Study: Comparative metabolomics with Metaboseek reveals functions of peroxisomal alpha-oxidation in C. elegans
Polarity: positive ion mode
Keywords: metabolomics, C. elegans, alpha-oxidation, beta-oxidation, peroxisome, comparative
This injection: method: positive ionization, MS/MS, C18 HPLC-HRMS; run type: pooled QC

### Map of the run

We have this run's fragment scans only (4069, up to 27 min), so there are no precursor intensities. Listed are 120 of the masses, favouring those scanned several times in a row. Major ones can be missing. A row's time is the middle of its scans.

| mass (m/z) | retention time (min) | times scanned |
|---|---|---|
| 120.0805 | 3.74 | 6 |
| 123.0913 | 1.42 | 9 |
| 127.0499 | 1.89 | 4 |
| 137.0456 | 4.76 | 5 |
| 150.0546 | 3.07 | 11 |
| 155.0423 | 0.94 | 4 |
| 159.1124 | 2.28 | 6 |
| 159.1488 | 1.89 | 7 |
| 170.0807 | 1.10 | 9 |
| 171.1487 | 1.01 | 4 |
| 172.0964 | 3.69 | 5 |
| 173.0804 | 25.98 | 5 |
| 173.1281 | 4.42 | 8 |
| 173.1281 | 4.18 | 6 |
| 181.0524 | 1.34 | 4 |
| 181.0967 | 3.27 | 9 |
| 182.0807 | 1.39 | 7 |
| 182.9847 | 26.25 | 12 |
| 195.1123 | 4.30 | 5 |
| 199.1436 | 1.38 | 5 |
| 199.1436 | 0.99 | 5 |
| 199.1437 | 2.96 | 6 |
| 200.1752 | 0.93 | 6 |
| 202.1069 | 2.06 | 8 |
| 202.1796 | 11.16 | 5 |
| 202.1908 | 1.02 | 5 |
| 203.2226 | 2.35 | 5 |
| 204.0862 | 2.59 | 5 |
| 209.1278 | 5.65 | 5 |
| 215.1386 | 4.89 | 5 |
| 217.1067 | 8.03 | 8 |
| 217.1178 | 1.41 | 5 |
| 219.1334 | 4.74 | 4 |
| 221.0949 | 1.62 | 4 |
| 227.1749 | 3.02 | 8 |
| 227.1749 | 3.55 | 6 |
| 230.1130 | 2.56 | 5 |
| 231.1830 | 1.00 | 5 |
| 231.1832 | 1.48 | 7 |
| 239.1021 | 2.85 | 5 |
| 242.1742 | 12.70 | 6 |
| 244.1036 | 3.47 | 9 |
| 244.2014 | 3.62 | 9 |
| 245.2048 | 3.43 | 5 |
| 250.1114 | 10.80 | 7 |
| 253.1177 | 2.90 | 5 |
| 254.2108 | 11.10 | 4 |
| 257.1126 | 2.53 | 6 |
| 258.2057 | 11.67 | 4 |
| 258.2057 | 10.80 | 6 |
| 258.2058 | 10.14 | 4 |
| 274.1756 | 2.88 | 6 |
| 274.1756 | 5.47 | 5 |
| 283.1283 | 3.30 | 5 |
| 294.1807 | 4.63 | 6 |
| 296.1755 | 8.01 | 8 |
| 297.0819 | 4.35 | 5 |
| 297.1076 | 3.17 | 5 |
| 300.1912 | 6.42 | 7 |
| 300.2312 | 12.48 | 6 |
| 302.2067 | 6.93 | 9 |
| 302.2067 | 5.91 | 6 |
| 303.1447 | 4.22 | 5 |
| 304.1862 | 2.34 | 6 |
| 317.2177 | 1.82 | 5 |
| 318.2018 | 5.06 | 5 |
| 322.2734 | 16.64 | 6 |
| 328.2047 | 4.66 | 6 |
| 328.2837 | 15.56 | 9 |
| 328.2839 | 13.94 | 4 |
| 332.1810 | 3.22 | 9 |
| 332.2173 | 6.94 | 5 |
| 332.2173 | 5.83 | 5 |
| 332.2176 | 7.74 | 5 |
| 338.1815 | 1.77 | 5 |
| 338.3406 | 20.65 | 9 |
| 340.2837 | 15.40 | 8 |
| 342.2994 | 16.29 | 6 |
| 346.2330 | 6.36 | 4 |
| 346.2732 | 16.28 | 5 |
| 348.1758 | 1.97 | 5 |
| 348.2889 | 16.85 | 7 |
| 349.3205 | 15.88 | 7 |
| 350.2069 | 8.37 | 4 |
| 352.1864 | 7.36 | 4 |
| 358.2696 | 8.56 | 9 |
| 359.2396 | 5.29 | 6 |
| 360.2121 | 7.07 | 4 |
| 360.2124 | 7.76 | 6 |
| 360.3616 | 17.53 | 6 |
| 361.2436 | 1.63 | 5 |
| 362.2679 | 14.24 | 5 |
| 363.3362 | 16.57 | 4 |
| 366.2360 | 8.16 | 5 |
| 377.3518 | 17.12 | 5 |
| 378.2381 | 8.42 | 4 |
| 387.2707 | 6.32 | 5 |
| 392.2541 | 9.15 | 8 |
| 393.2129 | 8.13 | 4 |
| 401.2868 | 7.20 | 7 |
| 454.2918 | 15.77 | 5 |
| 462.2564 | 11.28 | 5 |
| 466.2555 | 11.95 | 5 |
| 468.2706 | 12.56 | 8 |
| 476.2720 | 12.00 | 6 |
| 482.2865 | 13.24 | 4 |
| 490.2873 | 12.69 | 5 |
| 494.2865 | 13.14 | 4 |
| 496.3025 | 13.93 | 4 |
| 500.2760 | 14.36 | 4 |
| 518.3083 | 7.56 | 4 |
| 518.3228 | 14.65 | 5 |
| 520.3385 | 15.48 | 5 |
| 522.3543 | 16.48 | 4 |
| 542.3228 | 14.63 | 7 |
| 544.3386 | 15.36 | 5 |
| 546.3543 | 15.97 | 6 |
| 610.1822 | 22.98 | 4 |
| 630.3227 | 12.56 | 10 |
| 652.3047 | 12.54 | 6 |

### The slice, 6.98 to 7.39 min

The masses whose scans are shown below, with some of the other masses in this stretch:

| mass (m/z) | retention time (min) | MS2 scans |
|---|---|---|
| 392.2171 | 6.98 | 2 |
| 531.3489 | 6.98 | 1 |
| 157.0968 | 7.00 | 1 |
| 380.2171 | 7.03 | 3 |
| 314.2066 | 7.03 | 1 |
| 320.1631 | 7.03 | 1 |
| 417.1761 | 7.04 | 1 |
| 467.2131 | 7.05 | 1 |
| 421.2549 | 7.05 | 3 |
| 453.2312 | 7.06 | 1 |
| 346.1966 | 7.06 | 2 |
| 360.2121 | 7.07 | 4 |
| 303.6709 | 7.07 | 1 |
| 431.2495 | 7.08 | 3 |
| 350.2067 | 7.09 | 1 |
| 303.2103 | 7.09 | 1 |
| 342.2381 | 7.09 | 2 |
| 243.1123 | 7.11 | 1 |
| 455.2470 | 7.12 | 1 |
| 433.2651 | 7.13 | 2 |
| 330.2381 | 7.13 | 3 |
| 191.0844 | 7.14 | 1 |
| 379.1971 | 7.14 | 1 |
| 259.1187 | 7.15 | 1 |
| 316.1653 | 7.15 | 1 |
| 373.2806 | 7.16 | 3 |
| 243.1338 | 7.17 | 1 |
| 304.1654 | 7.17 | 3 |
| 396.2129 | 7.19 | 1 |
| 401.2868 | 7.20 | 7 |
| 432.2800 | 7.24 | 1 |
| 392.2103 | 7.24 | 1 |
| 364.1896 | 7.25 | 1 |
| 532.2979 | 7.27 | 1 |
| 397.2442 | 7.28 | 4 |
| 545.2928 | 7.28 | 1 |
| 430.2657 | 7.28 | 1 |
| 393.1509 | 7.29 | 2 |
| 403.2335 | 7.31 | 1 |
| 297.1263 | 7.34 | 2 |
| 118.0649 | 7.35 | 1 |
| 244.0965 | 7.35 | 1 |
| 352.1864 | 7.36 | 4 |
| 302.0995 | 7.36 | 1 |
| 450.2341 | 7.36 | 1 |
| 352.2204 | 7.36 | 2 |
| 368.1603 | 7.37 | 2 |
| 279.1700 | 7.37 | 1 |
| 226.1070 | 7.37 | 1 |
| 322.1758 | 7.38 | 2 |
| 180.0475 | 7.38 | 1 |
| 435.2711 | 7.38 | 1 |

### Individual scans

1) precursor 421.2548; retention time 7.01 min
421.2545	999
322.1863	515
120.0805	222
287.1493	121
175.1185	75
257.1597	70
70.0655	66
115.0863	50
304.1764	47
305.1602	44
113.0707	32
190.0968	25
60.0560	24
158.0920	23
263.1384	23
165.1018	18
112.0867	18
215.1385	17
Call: Likely formula C20H32N6O4 ([M+H]+, ion C20H33N6O4+). Class: Polypeptides.
Ranked candidates for C20H32N6O4 [M+H]+:
- Phe-Arg-Val, CC(C)C(NC(=O)C(CCCN=C(N)N)NC(=O)C(N)Cc1ccccc1)C(=O)O (0.48)
- other (0.52)
Peaks:
- 70.0655 C4H8N+
- 113.0707 C5H9N2O+
- 115.0863 C5H11N2O+
- 120.0805 C8H10N+
- 158.0920 C6H12N3O2+
- 175.1185 C6H15N4O2+
- 190.0968 C10H12N3O+
- 257.1597 C11H21N4O3+
- 263.1384 C14H19N2O3+
- 287.1493 C15H19N4O2+
- 304.1764 C15H22N5O2+
- 305.1602 C15H21N4O3+
- 322.1863 C15H24N5O3+ (loss of C5H9NO)
- 421.2545 C20H33N6O4+ precursor

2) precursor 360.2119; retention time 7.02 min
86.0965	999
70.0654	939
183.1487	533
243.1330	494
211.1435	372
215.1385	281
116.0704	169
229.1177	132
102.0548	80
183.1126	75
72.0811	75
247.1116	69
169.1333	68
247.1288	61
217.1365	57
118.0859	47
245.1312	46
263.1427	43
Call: Likely formula C16H29N3O6 ([M+H]+, ion C16H30N3O6+).
Ranked candidates for C16H29N3O6 [M+H]+:
- Ile-Glu-Val, CCC(C)C(N)C(=O)NC(CCC(=O)O)C(=O)NC(C(=O)O)C(C)C (0.12)
- Leu-Glu-Val, CC(C)CC(N)C(=O)NC(CCC(=O)O)C(=O)NC(C(=O)O)C(C)C (0.10)
- Glu-Ile-Val, CCC(C)C(NC(=O)C(N)CCC(=O)O)C(=O)NC(C(=O)O)C(C)C (0.05)
- CCC(C)C(NC(=O)C1CCCN1)C(=O)NCC(=O)OCC(O)CO (in silico) (0.05)
- other (0.68)
Peaks:
- 70.0654 C4H8N+
- 72.0811 C4H10N+
- 86.0965 C5H12N+
- 102.0548 C4H8NO2+
- 116.0704 C5H10NO2+
- 118.0859 C5H12NO2+
- 169.1333 C9H17N2O+
- 183.1126 C9H15N2O2+
- 183.1487 C10H19N2O+
- 211.1435 C11H19N2O2+
- 215.1385 C10H19N2O3+
- 229.1177 C10H17N2O4+
- 243.1330 C11H19N2O4+
- 247.1288 C10H19N2O5+

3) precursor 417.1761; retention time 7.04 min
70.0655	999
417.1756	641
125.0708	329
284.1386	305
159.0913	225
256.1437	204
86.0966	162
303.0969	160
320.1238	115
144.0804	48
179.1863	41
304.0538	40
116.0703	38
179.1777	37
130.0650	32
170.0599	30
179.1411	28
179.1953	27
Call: [M+H]+ of C20H24N4O6; probably O=C(O)CC(NC(=O)C(Cc1c[nH]c2ccccc12)NC(=O)C1CCCN1)C(=O)O or a near isomer. Class: Peptidomimetics.
Peaks:
- 70.0655 C4H8N+
- 86.0966 C5H12N+
- 125.0708 C6H9N2O+
- 144.0804 C10H10N+
- 159.0913 C10H11N2+
- 256.1437 C15H18N3O+
- 284.1386 C16H18N3O2+
- 303.0969 C15H15N2O5+
- 320.1238 C15H18N3O5+ (loss of C5H7NO)
- 417.1756 C20H25N4O6+ precursor

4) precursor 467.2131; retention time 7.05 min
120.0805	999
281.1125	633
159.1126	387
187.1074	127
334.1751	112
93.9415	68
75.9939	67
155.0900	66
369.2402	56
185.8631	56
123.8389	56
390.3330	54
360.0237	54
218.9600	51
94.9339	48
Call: Likely formula C21H30N4O8 ([M+H]+, ion C21H31N4O8+). Class: Polypeptides.
Ranked candidates for C21H30N4O8 [M+H]+:
- CC(C)C(NC(=O)C(N)CO)C(=O)NC(Cc1ccccc1)C(=O)NC(CC(=O)O)C(=O)O (in silico) (0.12)
- other (0.88)
Peaks:
- 120.0805 C8H10N+
- 159.1126 C7H15N2O2+
- 187.1074 C8H15N2O3+
- 281.1125 C13H17N2O5+
- 334.1751 C17H24N3O4+

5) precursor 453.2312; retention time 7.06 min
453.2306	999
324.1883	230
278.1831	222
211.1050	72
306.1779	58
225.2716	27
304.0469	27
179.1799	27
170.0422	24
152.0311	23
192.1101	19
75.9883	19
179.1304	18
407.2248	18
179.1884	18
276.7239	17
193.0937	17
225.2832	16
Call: Best ion formula, uncertain: C19H34N4NaO7+.
Peaks:
- 152.0311 C5H7NNaO3+
- 170.0422 C5H9NNaO4+
- 179.1799 C13H23+
- 192.1101 C8H15N3NaO+
- 211.1050 C8H16N2NaO3+
- 278.1831 C13H25N3NaO2+
- 306.1779 C14H25N3NaO3+
- 324.1883 C14H27N3NaO4+
- 407.2248 C18H32N4NaO5+ (loss of CH2O2)
- 453.2306 C19H34N4NaO7+ precursor

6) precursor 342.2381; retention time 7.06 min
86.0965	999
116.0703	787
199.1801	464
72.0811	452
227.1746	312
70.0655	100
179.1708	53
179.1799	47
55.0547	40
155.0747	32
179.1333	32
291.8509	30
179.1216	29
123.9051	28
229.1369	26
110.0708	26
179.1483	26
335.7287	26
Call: [M+H]+ of C17H31N3O4; a weak lead is Ile-Ile-Pro, CCC(C)C(N)C(=O)NC(C(=O)N1CCCC1C(=O)O)C(C)CC or something close to it.
Ranked candidates for C17H31N3O4 [M+H]+:
- Ile-Ile-Pro, CCC(C)C(N)C(=O)NC(C(=O)N1CCCC1C(=O)O)C(C)CC (0.25)
- Ile-Leu-Pro, CCC(C)C(N)C(=O)NC(CC(C)C)C(=O)N1CCCC1C(=O)O (0.08)
- Leu-Ile-Pro, CCC(C)C(NC(=O)C(N)CC(C)C)C(=O)N1CCCC1C(=O)O (0.05)
- Leu-Leu-Pro, CC(C)CC(N)C(=O)NC(CC(C)C)C(=O)N1CCCC1C(=O)O (0.05)
- other (0.57)
Peaks:
- 70.0655 C4H8N+
- 72.0811 C4H10N+
- 86.0965 C5H12N+
- 116.0703 C5H10NO2+
- 179.1799 C13H23+
- 199.1801 C11H23N2O+
- 227.1746 C12H23N2O2+

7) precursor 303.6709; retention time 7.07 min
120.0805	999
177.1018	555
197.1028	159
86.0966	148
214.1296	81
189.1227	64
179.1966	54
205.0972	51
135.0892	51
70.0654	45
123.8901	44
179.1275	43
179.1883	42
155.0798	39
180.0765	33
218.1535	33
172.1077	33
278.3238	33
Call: Small ions: 86.0966 C5H12N+. No confident formula. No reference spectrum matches.

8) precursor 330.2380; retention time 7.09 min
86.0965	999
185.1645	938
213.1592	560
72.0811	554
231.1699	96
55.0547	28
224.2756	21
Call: Likely formula C16H31N3O4 ([M+H]+, ion C16H32N3O4+).
Ranked candidates for C16H31N3O4 [M+H]+:
- Leu-Val-Val, CC(C)CC(N)C(=O)NC(C(=O)NC(C(=O)O)C(C)C)C(C)C (0.11)
- Ile-Val-Val, CCC(C)C(N)C(=O)NC(C(=O)NC(C(=O)O)C(C)C)C(C)C (0.05)
- Val-Ile-Val, CCC(C)C(NC(=O)C(N)C(C)C)C(=O)NC(C(=O)O)C(C)C (0.05)
- Val-Leu-Val, CC(C)CC(NC(=O)C(N)C(C)C)C(=O)NC(C(=O)O)C(C)C (0.03)
- other (0.76)
Peaks:
- 72.0811 C4H10N+
- 86.0965 C5H12N+
- 185.1645 C10H21N2O+
- 213.1592 C11H21N2O2+
- 231.1699 C11H23N2O3+ (loss of C5H9NO)

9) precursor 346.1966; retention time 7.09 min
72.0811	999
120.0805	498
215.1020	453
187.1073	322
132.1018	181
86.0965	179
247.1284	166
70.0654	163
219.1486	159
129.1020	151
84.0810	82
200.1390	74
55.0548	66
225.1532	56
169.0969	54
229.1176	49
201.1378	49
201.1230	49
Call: Likely formula C15H27N3O6 ([M+H]+, ion C15H28N3O6+). Class: Polypeptides.
Ranked candidates for C15H27N3O6 [M+H]+:
- Val-Asp-Ile, CCC(C)C(NC(=O)C(CC(=O)O)NC(=O)C(N)C(C)C)C(=O)O (0.09)
- Val-Asp-Leu, CC(C)CC(NC(=O)C(CC(=O)O)NC(=O)C(N)C(C)C)C(=O)O (0.07)
- other (0.84)
Peaks:
- 55.0548 C4H7+
- 70.0654 C4H8N+
- 72.0811 C4H10N+
- 84.0810 C5H10N+
- 86.0965 C5H12N+
- 120.0805 C8H10N+
- 129.1020 C6H13N2O+
- 132.1018 C6H14NO2+
- 169.0969 C8H13N2O2+
- 187.1073 C8H15N2O3+
- 200.1390 C9H18N3O2+
- 201.1230 C9H17N2O3+
- 201.1378 C13H17N2+
- 215.1020 C9H15N2O4+
- 219.1486 C13H19N2O+
- 229.1176 C10H17N2O4+
- 247.1284 C10H19N2O5+ (loss of C5H9NO)

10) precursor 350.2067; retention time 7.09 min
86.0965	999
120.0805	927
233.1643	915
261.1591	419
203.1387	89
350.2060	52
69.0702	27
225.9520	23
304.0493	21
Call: [M+H]+ of C18H27N3O4; a weak lead is Phe-Ile-Ala, CCC(C)C(NC(=O)C(N)Cc1ccccc1)C(=O)NC(C)C(=O)O or something close to it. Class: Polypeptides.
Ranked candidates for C18H27N3O4 [M+H]+:
- Phe-Ile-Ala, CCC(C)C(NC(=O)C(N)Cc1ccccc1)C(=O)NC(C)C(=O)O (0.06)
- Leu-Phe-Ala, CC(C)CC(N)C(=O)NC(Cc1ccccc1)C(=O)NC(C)C(=O)O (0.06)
- Ile-Phe-Ala, CCC(C)C(N)C(=O)NC(Cc1ccccc1)C(=O)NC(C)C(=O)O (0.04)
- Phe-Ala-Ile, CCC(C)C(NC(=O)C(C)NC(=O)C(N)Cc1ccccc1)C(=O)O (0.03)
- other (0.81)
Peaks:
- 86.0965 C5H12N+
- 120.0805 C8H10N+
- 203.1387 C9H19N2O3+
- 233.1643 C14H21N2O+
- 261.1591 C15H21N2O2+ (loss of C3H7NO2)
- 350.2060 C18H28N3O4+ precursor

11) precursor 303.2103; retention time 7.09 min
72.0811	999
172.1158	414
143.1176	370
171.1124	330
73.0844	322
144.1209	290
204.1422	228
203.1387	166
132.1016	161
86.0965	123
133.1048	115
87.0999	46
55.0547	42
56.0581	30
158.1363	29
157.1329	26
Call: Likely formula C14H27N3O4 ([M+H]+, ion C14H28N3O4+). What was isolated is the M+1 isotope of that ion.

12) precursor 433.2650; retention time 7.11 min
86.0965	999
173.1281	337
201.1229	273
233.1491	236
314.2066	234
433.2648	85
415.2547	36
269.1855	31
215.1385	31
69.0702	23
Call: Likely formula C19H36N4O7 ([M+H]+, ion C19H37N4O7+).
Peaks:
- 86.0965 C5H12N+
- 173.1281 C8H17N2O2+
- 201.1229 C9H17N2O3+
- 233.1491 C10H21N2O4+
- 314.2066 C15H28N3O4+
- 433.2648 C19H37N4O7+ precursor

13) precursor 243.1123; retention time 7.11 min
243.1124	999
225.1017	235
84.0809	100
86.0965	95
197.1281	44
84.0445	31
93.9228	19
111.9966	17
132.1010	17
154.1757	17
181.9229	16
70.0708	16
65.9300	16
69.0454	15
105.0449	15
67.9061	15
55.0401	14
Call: Likely formula C14H14N2O2 ([M+H]+, ion C14H15N2O2+).
Peaks:
- 69.0454 C3H5N2+
- 84.0445 C4H6NO+
- 84.0809 C5H10N+
- 105.0449 C6H5N2+
- 225.1017 C14H13N2O+ (loss of H2O)
- 243.1124 C14H15N2O2+ precursor

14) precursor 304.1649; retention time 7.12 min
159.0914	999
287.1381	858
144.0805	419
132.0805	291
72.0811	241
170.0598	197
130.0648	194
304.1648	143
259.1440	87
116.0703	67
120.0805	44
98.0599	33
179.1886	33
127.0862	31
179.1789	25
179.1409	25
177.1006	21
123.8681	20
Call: [M+H]+ of C16H21N3O3; probably tryptophylvaline, CC(C)C(NC(=O)C(N)Cc1c[nH]c2ccccc12)C(=O)O or a near isomer.
Peaks:
- 72.0811 C4H10N+
- 116.0703 C5H10NO2+
- 120.0805 C8H10N+
- 130.0648 C9H8N+
- 132.0805 C9H10N+
- 144.0805 C10H10N+
- 159.0914 C10H11N2+
- 170.0598 C11H8NO+
- 259.1440 C15H19N2O2+ (loss of CH3NO)
- 287.1381 C16H19N2O3+ (loss of NH3)
- 304.1648 C16H22N3O3+ precursor

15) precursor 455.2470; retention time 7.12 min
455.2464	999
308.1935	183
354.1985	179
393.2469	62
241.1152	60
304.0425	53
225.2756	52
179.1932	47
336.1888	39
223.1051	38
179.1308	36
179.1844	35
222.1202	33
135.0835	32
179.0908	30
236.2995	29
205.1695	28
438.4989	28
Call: Comes out with scan 12, and together they fit one molecule, C19H36N4O7, as [M+H]+ there and [M+Na]+ here. The ion is then C19H36N4NaO7+.
Peaks:
- 179.1308 C11H17NO+•
- 205.1695 C13H21N2+
- 222.1202 C9H17N3NaO2+
- 223.1051 C9H16N2NaO3+
- 241.1152 C9H18N2NaO4+
- 308.1935 C14H27N3NaO3+
- 336.1888 C15H27N3NaO4+
- 354.1985 C15H29N3NaO5+
- 393.2469 C18H34N4NaO4+ (loss of CH2O3)
- 455.2464 C19H36N4NaO7+ precursor

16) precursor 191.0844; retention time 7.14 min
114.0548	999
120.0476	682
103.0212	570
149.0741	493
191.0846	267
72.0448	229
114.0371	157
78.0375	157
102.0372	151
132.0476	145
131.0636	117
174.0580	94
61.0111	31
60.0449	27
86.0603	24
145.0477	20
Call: Composition C7H15N2O2S+; not identified further.
Peaks:
- 72.0448 C3H6NO+
- 78.0375 C2H8NS+
- 102.0372 C4H8NS+ (loss of C3H7NO2)
- 103.0212 C4H7OS+ (loss of C3H8N2O)
- 114.0371 C5H8NS+ (loss of C2H7NO2)
- 114.0548 C5H8NO2+ (loss of C2H7NS)
- 120.0476 C4H10NOS+ (loss of C3H5NO)
- 131.0636 C5H11N2S+ (loss of C2H4O2)
- 132.0476 C5H10NOS+ (loss of C2H5NO)
- 149.0741 C5H13N2OS+ (loss of C2H2O)
- 174.0580 C7H12NO2S+ (loss of NH3)
- 191.0846 C7H15N2O2S+ precursor

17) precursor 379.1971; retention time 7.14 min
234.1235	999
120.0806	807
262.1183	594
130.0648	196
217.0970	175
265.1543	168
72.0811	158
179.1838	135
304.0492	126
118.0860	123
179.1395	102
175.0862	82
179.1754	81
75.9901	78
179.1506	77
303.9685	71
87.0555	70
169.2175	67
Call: Likely formula C18H26N4O5 ([M+H]+, ion C18H27N4O5+).
Ranked candidates for C18H26N4O5 [M+H]+:
- Asn-Phe-Val, CC(C)C(NC(=O)C(Cc1ccccc1)NC(=O)C(N)CC(N)=O)C(=O)O (0.22)
- Phe-Asn-Val, CC(C)C(NC(=O)C(CC(N)=O)NC(=O)C(N)Cc1ccccc1)C(=O)O (0.10)
- CC(C)C(NC(=O)C(Cc1ccccc1)NC(=O)CNC(=O)CN)C(=O)O (in silico) (0.08)
- other (0.60)
Peaks:
- 72.0811 C4H10N+
- 87.0555 C3H7N2O+
- 118.0860 C5H12NO2+
- 120.0806 C8H10N+
- 130.0648 C9H8N+
- 175.0862 C10H11N2O+
- 179.1395 C7H19N2O3+
- 179.1506 C6H19N4O2+
- 217.0970 C12H13N2O2+
- 234.1235 C12H16N3O2+
- 262.1183 C13H16N3O3+
- 265.1543 C14H21N2O3+

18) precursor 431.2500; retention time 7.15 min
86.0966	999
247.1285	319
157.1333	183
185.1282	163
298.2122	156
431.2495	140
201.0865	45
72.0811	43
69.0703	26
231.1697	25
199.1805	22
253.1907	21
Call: Likely formula C19H34N4O7 ([M+H]+, ion C19H35N4O7+). Class: Polypeptides.
Peaks:
- 72.0811 C4H10N+
- 86.0966 C5H12N+
- 157.1333 C8H17N2O+
- 185.1282 C9H17N2O2+
- 201.0865 C8H13N2O4+
- 247.1285 C10H19N2O5+
- 298.2122 C15H28N3O3+
- 431.2495 C19H35N4O7+ precursor

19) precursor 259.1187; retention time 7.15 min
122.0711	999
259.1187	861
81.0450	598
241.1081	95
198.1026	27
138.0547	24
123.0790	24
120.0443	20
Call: Likely formula C13H14N4O2 ([M+H]+, ion C13H15N4O2+).
Ranked candidates for C13H14N4O2 [M+H]+:
- Cc1ncc(CNc2ccc(C(=O)O)cc2)c(N)n1 (in silico) (0.15)
- other (0.85)
Peaks:
- 81.0450 C4H5N2+
- 122.0711 C6H8N3+
- 241.1081 C13H13N4O+ (loss of H2O)
- 259.1187 C13H15N4O2+ precursor

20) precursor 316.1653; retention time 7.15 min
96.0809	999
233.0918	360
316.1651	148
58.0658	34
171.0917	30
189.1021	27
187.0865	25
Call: Tentative formulas, best first: C17H22N3O3+ 0.50. Top candidate: [M+H]+ of C17H21N3O3. Under C17H22N3O3+: fragments: 233.0918 C12H13N2O3+, 96.0809 C6H10N+. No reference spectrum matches.

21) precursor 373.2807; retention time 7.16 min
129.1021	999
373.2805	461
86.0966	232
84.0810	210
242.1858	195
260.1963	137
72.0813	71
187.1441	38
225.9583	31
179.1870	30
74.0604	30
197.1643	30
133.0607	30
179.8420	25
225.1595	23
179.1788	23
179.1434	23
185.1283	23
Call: [M+H]+ of C18H36N4O4; a weak lead is Lys-Ile-Leu, CCC(C)C(NC(=O)C(N)CCCCN)C(=O)NC(CC(C)C)C(=O)O or something close to it.
Peaks:
- 72.0813 C4H10N+
- 84.0810 C5H10N+
- 86.0966 C5H12N+
- 129.1021 C6H13N2O+
- 242.1858 C12H24N3O2+
- 260.1963 C12H26N3O3+
- 373.2805 C18H37N4O4+ precursor

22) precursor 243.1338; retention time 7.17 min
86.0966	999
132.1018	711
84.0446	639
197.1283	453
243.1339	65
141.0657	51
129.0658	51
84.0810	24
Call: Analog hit: Pyroglutamylvaline | CC(C)C(NC(=O)C1CCC(=O)N1)C(=O)O | [M+H]+ | delta +14.0157 | +CH2. Formula C11H18N2O4, [M+H]+. Suggests one more CH2 (methylated form or homolog). The scaffold is a hypothesis.
Peaks:
- 84.0446 C4H6NO+
- 84.0810 C5H10N+
- 86.0966 C5H12N+
- 129.0658 C5H9N2O2+
- 132.1018 C6H14NO2+
- 197.1283 C10H17N2O2+ (loss of CH2O2)
- 243.1339 C11H19N2O4+ precursor

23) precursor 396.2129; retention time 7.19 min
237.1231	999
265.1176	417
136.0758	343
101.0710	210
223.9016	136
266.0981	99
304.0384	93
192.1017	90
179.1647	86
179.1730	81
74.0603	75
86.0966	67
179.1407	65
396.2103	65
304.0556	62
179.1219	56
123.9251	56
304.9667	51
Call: Small ions: 136.0758 C8H10NO+, 101.0710 C4H9N2O+, 86.0966 C5H12N+, 74.0603 C3H8NO+. Often a marker: 136.0758 (tyrosine immonium); isomers are possible. No confident formula. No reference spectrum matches.

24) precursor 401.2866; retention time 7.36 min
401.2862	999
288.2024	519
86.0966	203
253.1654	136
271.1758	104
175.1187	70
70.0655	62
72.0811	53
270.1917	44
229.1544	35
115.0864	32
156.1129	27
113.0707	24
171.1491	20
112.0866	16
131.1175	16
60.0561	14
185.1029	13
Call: [M+H]+ of C18H36N6O4; a weak lead is Ile-Arg-Leu, CCC(C)C(N)C(=O)NC(CCCN=C(N)N)C(=O)NC(CC(C)C)C(=O)O or something close to it.
Peaks:
- 70.0655 C4H8N+
- 72.0811 C4H10N+
- 86.0966 C5H12N+
- 113.0707 C5H9N2O+
- 115.0864 C5H11N2O+
- 156.1129 C7H14N3O+
- 175.1187 C6H15N4O2+
- 229.1544 C11H21N2O3+
- 253.1654 C12H21N4O2+
- 270.1917 C12H24N5O2+
- 271.1758 C12H23N4O3+
- 288.2024 C12H26N5O3+
- 401.2862 C18H37N6O4+ precursor

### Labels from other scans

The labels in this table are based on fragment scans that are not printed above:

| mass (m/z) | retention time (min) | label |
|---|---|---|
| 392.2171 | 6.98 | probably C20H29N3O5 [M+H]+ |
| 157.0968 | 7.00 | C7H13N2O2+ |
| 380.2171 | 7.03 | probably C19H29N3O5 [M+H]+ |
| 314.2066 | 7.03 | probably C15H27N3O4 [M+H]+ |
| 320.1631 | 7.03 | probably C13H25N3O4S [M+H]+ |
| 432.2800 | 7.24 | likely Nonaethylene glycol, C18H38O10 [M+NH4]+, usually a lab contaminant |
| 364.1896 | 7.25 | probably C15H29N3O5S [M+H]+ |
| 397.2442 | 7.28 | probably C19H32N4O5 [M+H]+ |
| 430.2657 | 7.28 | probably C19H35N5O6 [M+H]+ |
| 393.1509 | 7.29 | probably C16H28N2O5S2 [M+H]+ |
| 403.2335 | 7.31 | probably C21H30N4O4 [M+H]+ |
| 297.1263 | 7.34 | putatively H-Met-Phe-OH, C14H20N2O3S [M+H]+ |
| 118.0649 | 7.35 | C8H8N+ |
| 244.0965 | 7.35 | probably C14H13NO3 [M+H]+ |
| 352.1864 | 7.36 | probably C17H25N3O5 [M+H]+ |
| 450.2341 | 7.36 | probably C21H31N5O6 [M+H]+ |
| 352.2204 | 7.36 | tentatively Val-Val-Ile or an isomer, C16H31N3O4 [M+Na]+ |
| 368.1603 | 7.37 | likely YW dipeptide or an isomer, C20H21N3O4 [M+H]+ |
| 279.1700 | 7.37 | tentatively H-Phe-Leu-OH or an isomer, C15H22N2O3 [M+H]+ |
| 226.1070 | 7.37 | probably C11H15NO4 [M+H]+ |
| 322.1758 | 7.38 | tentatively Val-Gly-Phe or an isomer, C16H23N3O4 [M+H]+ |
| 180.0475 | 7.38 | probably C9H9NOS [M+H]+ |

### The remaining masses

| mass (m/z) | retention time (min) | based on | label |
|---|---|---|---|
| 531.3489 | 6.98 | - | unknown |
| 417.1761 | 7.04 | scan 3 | likely O=C(O)CC(NC(=O)C(Cc1c[nH]c2ccccc12)NC(=O)C1CCCN1)C(=O)O or an isomer, C20H24N4O6 [M+H]+ |
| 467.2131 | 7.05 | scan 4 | probably C21H30N4O8 [M+H]+ |
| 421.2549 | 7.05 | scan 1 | probably C20H32N6O4 [M+H]+ |
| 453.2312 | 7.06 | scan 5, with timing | probably [M+Na]+ of the molecule that gives 431.2495 (C19H34N4O7) |
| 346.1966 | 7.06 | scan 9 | probably C15H27N3O6 [M+H]+ |
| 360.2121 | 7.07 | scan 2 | probably C16H29N3O6 [M+H]+ |
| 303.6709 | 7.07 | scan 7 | unknown |
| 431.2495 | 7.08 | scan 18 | probably C19H34N4O7 [M+H]+ |
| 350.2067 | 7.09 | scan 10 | tentatively Phe-Ile-Ala or an isomer, C18H27N3O4 [M+H]+ |
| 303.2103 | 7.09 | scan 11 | perhaps an isotope peak of C14H28N3O4+ |
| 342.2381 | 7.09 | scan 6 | tentatively Ile-Ile-Pro or an isomer, C17H31N3O4 [M+H]+ |
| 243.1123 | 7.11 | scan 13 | probably C14H14N2O2 [M+H]+ |
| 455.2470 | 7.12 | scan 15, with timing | probably [M+Na]+ of the molecule that gives 433.2651 (C19H36N4O7) |
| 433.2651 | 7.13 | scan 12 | probably C19H36N4O7 [M+H]+ |
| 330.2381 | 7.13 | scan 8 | probably C16H31N3O4 [M+H]+ |
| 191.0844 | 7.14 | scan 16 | C7H15N2O2S+ |
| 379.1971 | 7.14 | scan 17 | probably C18H26N4O5 [M+H]+ |
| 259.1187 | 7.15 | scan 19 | probably C13H14N4O2 [M+H]+ |
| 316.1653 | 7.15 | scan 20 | unknown |
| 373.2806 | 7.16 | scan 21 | tentatively Lys-Ile-Leu or an isomer, C18H36N4O4 [M+H]+ |
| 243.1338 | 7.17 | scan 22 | probably C11H18N2O4 [M+H]+ |
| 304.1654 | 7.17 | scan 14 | likely tryptophylvaline or an isomer, C16H21N3O3 [M+H]+ |
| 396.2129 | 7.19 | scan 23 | unknown |
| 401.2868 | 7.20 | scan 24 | tentatively Ile-Arg-Leu or an isomer, C18H36N6O4 [M+H]+ |
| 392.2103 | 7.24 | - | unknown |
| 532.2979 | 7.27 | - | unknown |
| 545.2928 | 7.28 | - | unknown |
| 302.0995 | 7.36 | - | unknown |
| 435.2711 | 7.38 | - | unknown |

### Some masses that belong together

- At 7.08 min, 2 masses probably come from one molecule, C19H34N4O7: 431.2495 [M+H]+ and 453.2312 [M+Na]+.
- At 7.13 min, 2 masses probably come from one molecule, C19H36N4O7: 433.2651 [M+H]+ and 455.2470 [M+Na]+.